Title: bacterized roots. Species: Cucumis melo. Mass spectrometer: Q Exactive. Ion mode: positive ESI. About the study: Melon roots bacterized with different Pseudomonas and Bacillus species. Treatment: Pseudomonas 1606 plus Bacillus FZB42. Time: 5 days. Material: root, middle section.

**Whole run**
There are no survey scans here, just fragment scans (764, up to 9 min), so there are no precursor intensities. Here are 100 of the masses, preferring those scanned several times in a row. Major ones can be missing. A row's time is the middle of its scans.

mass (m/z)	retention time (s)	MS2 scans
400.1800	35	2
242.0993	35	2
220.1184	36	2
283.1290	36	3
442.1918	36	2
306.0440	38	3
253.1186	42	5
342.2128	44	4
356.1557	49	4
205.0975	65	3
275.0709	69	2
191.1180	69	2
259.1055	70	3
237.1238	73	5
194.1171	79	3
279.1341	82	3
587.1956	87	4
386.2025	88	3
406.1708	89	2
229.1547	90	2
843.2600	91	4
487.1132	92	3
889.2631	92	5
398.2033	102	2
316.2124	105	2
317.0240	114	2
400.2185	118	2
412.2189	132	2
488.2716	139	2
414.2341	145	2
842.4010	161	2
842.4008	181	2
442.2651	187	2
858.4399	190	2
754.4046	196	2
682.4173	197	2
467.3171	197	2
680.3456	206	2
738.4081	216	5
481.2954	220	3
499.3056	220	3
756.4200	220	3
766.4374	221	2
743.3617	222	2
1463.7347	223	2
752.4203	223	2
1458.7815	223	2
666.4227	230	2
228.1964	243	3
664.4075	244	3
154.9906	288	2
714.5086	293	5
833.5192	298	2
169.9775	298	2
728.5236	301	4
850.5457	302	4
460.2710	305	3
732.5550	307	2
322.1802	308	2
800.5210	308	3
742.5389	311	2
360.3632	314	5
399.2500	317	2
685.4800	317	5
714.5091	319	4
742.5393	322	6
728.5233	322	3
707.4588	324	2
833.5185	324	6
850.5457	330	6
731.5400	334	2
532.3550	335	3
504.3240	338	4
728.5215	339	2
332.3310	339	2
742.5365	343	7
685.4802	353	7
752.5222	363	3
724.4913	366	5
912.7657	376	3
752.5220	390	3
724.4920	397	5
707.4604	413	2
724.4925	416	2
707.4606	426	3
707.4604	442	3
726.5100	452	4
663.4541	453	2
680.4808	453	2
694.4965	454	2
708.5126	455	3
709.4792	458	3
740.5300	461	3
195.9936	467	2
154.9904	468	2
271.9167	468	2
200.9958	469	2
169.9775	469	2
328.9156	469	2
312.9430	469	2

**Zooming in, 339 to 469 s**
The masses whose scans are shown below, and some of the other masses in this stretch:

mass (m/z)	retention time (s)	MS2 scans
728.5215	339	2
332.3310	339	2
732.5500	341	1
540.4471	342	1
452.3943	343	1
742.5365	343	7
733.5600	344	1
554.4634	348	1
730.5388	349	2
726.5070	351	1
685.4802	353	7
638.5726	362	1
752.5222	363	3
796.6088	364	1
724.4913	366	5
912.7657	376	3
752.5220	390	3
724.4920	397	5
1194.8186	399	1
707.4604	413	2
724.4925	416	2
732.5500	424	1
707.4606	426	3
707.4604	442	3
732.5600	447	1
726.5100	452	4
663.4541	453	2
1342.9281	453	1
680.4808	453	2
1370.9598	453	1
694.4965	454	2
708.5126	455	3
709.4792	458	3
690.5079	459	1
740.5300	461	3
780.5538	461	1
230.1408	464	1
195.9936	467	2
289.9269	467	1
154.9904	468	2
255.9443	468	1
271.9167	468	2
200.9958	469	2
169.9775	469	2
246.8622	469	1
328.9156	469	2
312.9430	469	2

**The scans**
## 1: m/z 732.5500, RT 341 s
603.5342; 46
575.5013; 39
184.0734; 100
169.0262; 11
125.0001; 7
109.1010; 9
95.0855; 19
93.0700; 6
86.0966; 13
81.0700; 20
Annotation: Small ions: 109.1010 C8H13+, 95.0855 C7H11+, 93.0700 C7H9+, 86.0966 C5H12N+, 81.0700 C6H9+.

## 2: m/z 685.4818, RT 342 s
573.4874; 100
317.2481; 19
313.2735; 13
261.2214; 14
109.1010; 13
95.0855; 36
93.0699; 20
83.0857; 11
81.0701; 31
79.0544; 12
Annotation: [M+H]+ of C38H69O8P; a weak lead is CCC=CCC=CCC=CCCCCCCCC(=O)OC(COC(=O)CCCCCCCCCCCCCCC)COP(=O)(O)OC or something close to it. Estimated probability 0.56. Likely class: Glycerophospholipids.
Peak assignments:
- m/z 79.0544 C6H7+
- m/z 81.0701 C6H9+
- m/z 83.0857 C6H11+
- m/z 93.0699 C7H9+
- m/z 95.0855 C7H11+
- m/z 109.1010 C8H13+
- m/z 261.2214 C18H29O+
- m/z 313.2735 C19H37O3+
- m/z 317.2481 C21H33O2+
- m/z 573.4874 C37H65O4+ (loss of CH5O4P)

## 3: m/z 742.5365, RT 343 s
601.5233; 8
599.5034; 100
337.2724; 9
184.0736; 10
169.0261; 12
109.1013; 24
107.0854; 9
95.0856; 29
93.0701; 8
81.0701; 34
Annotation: Ion formula probably C41H77NO8P+. Estimated probability 0.69.
Peak assignments:
- m/z 81.0701 C6H9+
- m/z 93.0701 C7H9+
- m/z 95.0856 C7H11+
- m/z 107.0854 C8H11+
- m/z 109.1013 C8H13+
- m/z 169.0261 C4H10O5P+
- m/z 184.0736 C5H15NO4P+
- m/z 599.5034 C39H67O4+

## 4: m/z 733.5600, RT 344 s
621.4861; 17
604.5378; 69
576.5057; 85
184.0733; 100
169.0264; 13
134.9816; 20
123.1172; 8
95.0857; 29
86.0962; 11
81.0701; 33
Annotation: Small ions: 123.1172 C9H15+, 95.0857 C7H11+, 86.0962 C5H12N+, 81.0701 C6H9+.

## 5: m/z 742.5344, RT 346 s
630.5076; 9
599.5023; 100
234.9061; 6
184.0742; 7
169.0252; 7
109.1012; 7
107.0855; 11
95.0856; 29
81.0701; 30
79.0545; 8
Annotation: Small ions: 109.1012 C8H13+, 107.0855 C8H11+, 95.0856 C7H11+, 81.0701 C6H9+, 79.0545 C6H7+.

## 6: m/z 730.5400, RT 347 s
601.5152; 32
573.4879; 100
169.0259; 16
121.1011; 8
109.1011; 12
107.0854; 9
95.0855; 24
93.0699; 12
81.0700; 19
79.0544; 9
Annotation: Ion C40H77NO8P+, likely [M+NH4]+ of C40H73O8P; structure open. Estimated probability 0.95. Likely class: Glycerophospholipids.
Possible structures for C40H73O8P [M+NH4]+ (probability):
- CCC=CCC=CCC=CCCCCCCCCCC(=O)OC(COC(=O)CCCCCCCCCCCCCCC)COP(=O)(O)OC 0.10
- CCC=CCC=CCC=CCCCCCCCC(=O)OC(COC(=O)CCCCCCCCCCCCCCC)COP(=O)(O)OCCC (in silico) 0.05
- CCC=CCC=CCC=CCCCCCCCC(=O)OC(COC(=O)CCCCCCCCCCCCCCCCC)COP(=O)(O)OC 0.04
- other 0.81
Peak assignments:
- m/z 79.0544 C6H7+
- m/z 81.0700 C6H9+
- m/z 93.0699 C7H9+
- m/z 95.0855 C7H11+
- m/z 107.0854 C8H11+
- m/z 109.1011 C8H13+
- m/z 121.1011 C9H13+
- m/z 169.0259 C4H10O5P+
- m/z 573.4879 C37H65O4+

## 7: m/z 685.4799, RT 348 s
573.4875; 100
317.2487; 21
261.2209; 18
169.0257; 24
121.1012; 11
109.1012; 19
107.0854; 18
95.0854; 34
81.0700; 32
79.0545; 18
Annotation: [M+H]+ of C38H69O8P; a weak lead is CCC=CCC=CCC=CCCCCCCCC(=O)OC(COC(=O)CCCCCCCCCCCCCCC)COP(=O)(O)OC or something close to it. Estimated probability 0.56. Likely class: Glycerophospholipids.
Peak assignments:
- m/z 79.0545 C6H7+
- m/z 81.0700 C6H9+
- m/z 95.0854 C7H11+
- m/z 107.0854 C8H11+
- m/z 109.1012 C8H13+
- m/z 121.1012 C9H13+
- m/z 169.0257 C4H10O5P+
- m/z 261.2209 C18H29O+
- m/z 317.2487 C21H33O2+
- m/z 573.4875 C37H65O4+ (loss of CH5O4P)

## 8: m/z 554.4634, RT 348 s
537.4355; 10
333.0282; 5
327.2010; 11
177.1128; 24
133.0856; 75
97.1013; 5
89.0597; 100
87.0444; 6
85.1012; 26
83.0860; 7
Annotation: Ion C29H64NO8+, likely [M+NH4]+ of C29H60O8; structure open. Estimated probability 0.97. Likely class: Organooxygen compounds.
Possible structures for C29H60O8 [M+NH4]+ (probability):
- CCCCCCCCCCCCCCCOCCOCCOCCOCCOCCOCCOCCO 0.48
- other 0.52
Peak assignments:
- m/z 83.0860 C6H11+
- m/z 85.1012 C6H13+
- m/z 87.0444 C4H7O2+
- m/z 97.1013 C7H13+
- m/z 327.2010 C14H31O8+
- m/z 537.4355 C29H61O8+ (loss of NH3)

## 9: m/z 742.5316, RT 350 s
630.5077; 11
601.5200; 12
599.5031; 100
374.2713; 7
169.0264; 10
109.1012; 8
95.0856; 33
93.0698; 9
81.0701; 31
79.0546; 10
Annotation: A weak lead: PE 36:4, C41H74NO8P, [M+H]+. The selected precursor is its M+2 isotope peak. Estimated probability 0.51.

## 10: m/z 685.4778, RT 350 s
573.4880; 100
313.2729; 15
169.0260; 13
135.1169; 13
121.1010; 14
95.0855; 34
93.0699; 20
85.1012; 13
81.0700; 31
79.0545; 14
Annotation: [M+H]+ of C38H69O8P; a weak lead is CCC=CCC=CCC=CCCCCCCCC(=O)OC(COC(=O)CCCCCCCCCCCCCCC)COP(=O)(O)OC or something close to it. Estimated probability 0.55. Likely class: Glycerophospholipids.
Peak assignments:
- m/z 79.0545 C6H7+
- m/z 81.0700 C6H9+
- m/z 85.1012 C6H13+
- m/z 93.0699 C7H9+
- m/z 95.0855 C7H11+
- m/z 121.1010 C9H13+
- m/z 135.1169 C10H15+
- m/z 169.0260 C4H10O5P+
- m/z 313.2729 C19H37O3+
- m/z 573.4880 C37H65O4+ (loss of CH5O4P)

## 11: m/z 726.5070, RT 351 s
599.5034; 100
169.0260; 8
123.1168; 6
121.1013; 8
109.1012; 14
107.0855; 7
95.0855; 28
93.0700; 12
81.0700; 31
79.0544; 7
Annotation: Ion formula probably C40H73NO8P+. Estimated probability 0.68.
Peak assignments:
- m/z 79.0544 C6H7+
- m/z 81.0700 C6H9+
- m/z 93.0700 C7H9+
- m/z 95.0855 C7H11+
- m/z 107.0855 C8H11+
- m/z 109.1012 C8H13+
- m/z 121.1013 C9H13+
- m/z 123.1168 C9H15+
- m/z 169.0260 C4H10O5P+
- m/z 599.5034 C39H67O4+ (loss of CH6NO4P)

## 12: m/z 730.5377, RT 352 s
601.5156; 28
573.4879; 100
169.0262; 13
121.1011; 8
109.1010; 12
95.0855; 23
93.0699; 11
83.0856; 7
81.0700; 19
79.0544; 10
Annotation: Ion C40H77NO8P+, likely [M+NH4]+ of C40H73O8P; structure open. Estimated probability 0.95. Likely class: Glycerophospholipids.
Possible structures for C40H73O8P [M+NH4]+ (probability):
- CCC=CCC=CCC=CCCCCCCCCCC(=O)OC(COC(=O)CCCCCCCCCCCCCCC)COP(=O)(O)OC 0.10
- CCC=CCC=CCC=CCCCCCCCC(=O)OC(COC(=O)CCCCCCCCCCCCCCC)COP(=O)(O)OCCC (in silico) 0.05
- CCC=CCC=CCC=CCCCCCCCC(=O)OC(COC(=O)CCCCCCCCCCCCCCCCC)COP(=O)(O)OC 0.04
- other 0.81
Peak assignments:
- m/z 79.0544 C6H7+
- m/z 81.0700 C6H9+
- m/z 83.0856 C6H11+
- m/z 93.0699 C7H9+
- m/z 95.0855 C7H11+
- m/z 109.1010 C8H13+
- m/z 121.1011 C9H13+
- m/z 169.0262 C4H10O5P+
- m/z 573.4879 C37H65O4+

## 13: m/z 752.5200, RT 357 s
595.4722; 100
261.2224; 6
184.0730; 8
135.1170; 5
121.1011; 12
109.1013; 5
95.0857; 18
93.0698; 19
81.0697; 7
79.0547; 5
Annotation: Composition C40H76NNaO8P+; not identified further. Another ion of the same compound would help confirm this. Estimated probability 0.93.
Peak assignments:
- m/z 79.0547 C6H7+
- m/z 81.0697 C6H9+
- m/z 93.0698 C7H9+
- m/z 95.0857 C7H11+
- m/z 109.1013 C8H13+
- m/z 121.1011 C9H13+
- m/z 135.1170 C10H15+
- m/z 261.2224 C18H29O+

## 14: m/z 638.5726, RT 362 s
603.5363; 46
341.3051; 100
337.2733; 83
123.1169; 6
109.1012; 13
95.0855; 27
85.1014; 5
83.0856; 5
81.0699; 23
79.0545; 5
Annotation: Level 3: DG 18:0_18:2 | C39H72O5 | [M+NH4]+.
Peak assignments:
- m/z 79.0545 C6H7+
- m/z 81.0699 C6H9+
- m/z 83.0856 C6H11+
- m/z 85.1014 C6H13+
- m/z 95.0855 C7H11+
- m/z 109.1012 C8H13+
- m/z 123.1169 C9H15+
- m/z 337.2733 C21H37O3+
- m/z 341.3051 C21H41O3+
- m/z 603.5363 C39H71O4+ (loss of H2O + NH3)

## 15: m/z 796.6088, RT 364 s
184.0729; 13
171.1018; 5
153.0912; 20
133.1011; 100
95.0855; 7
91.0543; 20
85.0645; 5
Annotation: Small ions: 133.1011 C10H13+, 95.0855 C7H11+, 91.0543 C7H7+, 85.0645 C5H9O+. Often a marker: 91.0543 (benzyl or tropylium); isomers are possible.

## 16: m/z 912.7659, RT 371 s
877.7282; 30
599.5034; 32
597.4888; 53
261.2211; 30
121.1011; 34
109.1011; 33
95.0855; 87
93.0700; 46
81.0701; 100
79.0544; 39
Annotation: Ion formula probably C57H102NO7+.
Peak assignments:
- m/z 79.0544 C6H7+
- m/z 81.0701 C6H9+
- m/z 93.0700 C7H9+
- m/z 95.0855 C7H11+
- m/z 109.1011 C8H13+
- m/z 121.1011 C9H13+
- m/z 261.2211 C18H29O+
- m/z 597.4888 C39H65O4+
- m/z 599.5034 C39H67O4+
- m/z 877.7282 C57H97O6+ (loss of H2O + NH3)

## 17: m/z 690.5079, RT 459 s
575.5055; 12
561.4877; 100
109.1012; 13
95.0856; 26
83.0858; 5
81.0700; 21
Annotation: Composition C37H73NO8P+; not identified further. Estimated probability 0.99.
Peak assignments:
- m/z 81.0700 C6H9+
- m/z 83.0858 C6H11+
- m/z 95.0856 C7H11+
- m/z 109.1012 C8H13+
- m/z 561.4877 C36H65O4+

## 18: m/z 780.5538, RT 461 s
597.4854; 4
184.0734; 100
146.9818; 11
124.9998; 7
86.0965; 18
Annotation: Probably PC 36:5, C44H78NO8P, as [M+H]+. Estimated probability 0.82.
Peak assignments:
- m/z 86.0965 C5H12N+
- m/z 124.9998 C2H6O4P+
- m/z 184.0734 C5H15NO4P+
- m/z 597.4854 C32H70O7P+ (loss of C12H9NO)

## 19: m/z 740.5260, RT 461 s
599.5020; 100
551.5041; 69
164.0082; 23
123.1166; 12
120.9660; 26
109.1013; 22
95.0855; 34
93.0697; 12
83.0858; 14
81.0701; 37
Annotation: PE 36:4, C41H74NO8P, [M+H]+; phosphatidylethanolamine by its class-specific fragments.
Peak assignments:
- m/z 81.0701 C6H9+
- m/z 83.0858 C6H11+
- m/z 93.0697 C7H9+
- m/z 95.0855 C7H11+
- m/z 109.1013 C8H13+
- m/z 123.1166 C9H15+
- m/z 551.5041 C35H67O4+ (loss of C6H8NO4P)
- m/z 599.5020 C39H67O4+ (loss of C2H8NO4P)

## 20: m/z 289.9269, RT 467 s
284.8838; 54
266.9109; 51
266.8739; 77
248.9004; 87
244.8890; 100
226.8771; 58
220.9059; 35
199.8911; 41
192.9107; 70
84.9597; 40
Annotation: Reads as inorganic or metal-containing ion. Estimated probability 0.80.

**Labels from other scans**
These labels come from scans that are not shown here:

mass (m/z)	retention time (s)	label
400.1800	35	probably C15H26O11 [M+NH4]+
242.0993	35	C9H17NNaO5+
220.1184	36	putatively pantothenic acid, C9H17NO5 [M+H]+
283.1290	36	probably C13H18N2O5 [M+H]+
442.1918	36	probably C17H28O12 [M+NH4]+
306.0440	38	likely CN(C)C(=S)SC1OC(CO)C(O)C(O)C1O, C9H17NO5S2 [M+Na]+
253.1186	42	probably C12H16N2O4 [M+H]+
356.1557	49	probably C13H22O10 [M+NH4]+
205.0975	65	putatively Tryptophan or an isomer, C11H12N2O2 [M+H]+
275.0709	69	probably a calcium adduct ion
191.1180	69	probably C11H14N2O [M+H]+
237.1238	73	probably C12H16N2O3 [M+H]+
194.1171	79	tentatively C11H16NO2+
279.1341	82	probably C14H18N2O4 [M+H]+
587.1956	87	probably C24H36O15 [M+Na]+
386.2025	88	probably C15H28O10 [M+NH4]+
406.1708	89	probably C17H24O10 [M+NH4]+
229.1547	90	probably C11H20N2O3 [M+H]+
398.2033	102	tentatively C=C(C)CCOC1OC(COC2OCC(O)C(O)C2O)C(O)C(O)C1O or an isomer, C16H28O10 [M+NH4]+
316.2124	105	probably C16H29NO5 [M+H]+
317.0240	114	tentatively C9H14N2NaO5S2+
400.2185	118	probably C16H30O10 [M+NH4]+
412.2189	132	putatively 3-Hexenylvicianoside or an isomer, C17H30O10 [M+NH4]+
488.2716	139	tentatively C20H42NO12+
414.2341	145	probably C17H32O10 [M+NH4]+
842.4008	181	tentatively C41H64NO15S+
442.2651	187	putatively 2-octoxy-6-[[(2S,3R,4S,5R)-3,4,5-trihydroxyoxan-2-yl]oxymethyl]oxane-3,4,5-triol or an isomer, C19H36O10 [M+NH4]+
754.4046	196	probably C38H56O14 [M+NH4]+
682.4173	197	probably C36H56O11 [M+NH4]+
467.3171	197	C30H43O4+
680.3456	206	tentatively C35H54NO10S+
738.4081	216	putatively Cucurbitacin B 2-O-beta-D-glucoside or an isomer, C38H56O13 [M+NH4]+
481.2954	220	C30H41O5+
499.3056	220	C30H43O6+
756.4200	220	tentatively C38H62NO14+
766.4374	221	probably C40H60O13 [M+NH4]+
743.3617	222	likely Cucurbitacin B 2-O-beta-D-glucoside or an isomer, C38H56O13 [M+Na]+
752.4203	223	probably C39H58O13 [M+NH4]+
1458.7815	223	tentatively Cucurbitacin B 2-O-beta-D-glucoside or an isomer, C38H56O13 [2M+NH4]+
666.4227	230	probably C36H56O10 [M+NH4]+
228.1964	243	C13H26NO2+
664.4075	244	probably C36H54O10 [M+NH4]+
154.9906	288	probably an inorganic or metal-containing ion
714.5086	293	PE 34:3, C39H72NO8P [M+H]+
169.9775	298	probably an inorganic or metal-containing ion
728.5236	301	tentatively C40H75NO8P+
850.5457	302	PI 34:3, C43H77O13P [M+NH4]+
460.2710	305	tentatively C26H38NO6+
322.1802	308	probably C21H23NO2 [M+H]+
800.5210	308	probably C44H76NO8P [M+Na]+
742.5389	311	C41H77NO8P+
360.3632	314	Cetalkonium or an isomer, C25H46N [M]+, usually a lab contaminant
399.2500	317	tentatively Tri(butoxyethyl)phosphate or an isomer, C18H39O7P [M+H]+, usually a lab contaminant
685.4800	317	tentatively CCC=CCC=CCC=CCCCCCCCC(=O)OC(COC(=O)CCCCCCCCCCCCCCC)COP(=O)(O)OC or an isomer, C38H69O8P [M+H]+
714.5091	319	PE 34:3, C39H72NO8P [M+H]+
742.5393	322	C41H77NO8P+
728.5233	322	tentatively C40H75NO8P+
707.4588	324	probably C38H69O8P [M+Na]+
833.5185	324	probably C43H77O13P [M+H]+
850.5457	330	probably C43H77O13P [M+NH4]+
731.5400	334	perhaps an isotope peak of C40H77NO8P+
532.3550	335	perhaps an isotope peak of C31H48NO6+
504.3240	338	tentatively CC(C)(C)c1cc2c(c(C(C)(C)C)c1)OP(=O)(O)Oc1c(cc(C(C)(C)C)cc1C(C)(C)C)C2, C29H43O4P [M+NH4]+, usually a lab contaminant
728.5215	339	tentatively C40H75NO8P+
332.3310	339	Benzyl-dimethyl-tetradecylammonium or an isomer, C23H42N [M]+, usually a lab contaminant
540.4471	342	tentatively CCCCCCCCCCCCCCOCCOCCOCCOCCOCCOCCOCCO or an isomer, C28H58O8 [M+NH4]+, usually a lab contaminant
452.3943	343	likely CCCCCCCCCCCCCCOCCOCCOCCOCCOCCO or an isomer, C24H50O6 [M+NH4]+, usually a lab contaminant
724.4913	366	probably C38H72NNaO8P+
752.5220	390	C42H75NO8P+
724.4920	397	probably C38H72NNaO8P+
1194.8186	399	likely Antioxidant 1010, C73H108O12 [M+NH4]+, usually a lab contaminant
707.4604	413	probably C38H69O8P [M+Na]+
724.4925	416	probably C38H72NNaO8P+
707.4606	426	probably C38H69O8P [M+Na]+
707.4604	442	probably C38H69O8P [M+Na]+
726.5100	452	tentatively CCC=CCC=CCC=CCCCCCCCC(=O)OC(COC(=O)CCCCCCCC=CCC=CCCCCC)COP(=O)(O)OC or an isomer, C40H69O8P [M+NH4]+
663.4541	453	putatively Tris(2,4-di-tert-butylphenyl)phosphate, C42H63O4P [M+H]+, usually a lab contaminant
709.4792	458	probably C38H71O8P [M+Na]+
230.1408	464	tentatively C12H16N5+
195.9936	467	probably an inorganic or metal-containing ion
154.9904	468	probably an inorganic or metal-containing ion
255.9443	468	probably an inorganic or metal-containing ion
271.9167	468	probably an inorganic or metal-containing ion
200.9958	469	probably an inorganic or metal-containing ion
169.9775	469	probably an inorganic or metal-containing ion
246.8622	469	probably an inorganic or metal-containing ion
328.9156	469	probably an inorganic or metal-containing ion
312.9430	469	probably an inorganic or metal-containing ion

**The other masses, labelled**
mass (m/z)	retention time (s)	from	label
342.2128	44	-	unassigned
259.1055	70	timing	probably [M+Na]+ of the molecule that gives 237.1238 (C12H16N2O3)
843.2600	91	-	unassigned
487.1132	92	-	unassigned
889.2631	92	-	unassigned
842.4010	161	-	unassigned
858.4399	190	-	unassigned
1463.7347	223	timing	probably [2M+Na]+ of the molecule that gives 743.3617 (likely Cucurbitacin B 2-O-beta-D-glucoside or an isomer)
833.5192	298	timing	probably [M+H]+ of the molecule that gives 850.5457 (PI 34:3)
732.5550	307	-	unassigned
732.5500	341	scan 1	unassigned
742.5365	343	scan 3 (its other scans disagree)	tentatively C41H77NO8P+
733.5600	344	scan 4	unassigned
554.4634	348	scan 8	probably C29H60O8 [M+NH4]+
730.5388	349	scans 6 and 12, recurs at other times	probably C40H73O8P [M+NH4]+ (perhaps background, or a peak's tail)
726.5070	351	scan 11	tentatively C40H73NO8P+
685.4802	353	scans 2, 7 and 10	tentatively CCC=CCC=CCC=CCCCCCCCC(=O)OC(COC(=O)CCCCCCCCCCCCCCC)COP(=O)(O)OC or an isomer, C38H69O8P [M+H]+
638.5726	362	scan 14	DG 18:0_18:2, C39H72O5 [M+NH4]+
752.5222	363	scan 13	probably C40H76NNaO8P+
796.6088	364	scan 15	unassigned
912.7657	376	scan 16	tentatively C57H102NO7+
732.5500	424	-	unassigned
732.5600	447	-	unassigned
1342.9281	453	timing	probably [2M+NH4]+ of the molecule that gives 663.4541 (putatively Tris(2,4-di-tert-butylphenyl)phosphate), usually a lab contaminant
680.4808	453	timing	probably [M+NH4]+ of the molecule that gives 663.4541 (putatively Tris(2,4-di-tert-butylphenyl)phosphate), usually a lab contaminant
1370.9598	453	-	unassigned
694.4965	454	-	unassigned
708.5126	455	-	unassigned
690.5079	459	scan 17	C37H73NO8P+
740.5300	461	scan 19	PE 36:4, C41H74NO8P [M+H]+
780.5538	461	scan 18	likely PC 36:5, C44H78NO8P [M+H]+
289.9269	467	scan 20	probably an inorganic or metal-containing ion

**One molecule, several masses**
- At 73 s, 2 masses probably come from one molecule, C12H16N2O3: 237.1238 [M+H]+ and 259.1055 [M+Na]+.
- At 222 s, 2 masses probably come from one molecule, likely Cucurbitacin B 2-O-beta-D-glucoside or an isomer (C38H56O13): 743.3617 [M+Na]+ and 1463.7347 [2M+Na]+.
- At 302 s, 2 masses probably come from one molecule, PI 34:3 (C43H77O13P): 850.5457 [M+NH4]+ and 833.5192 [M+H]+.
- At 453 s, 3 masses probably come from one molecule, putatively Tris(2,4-di-tert-butylphenyl)phosphate (C42H63O4P), usually a lab contaminant: 663.4541 [M+H]+, 680.4808 [M+NH4]+ and 1342.9281 [2M+NH4]+.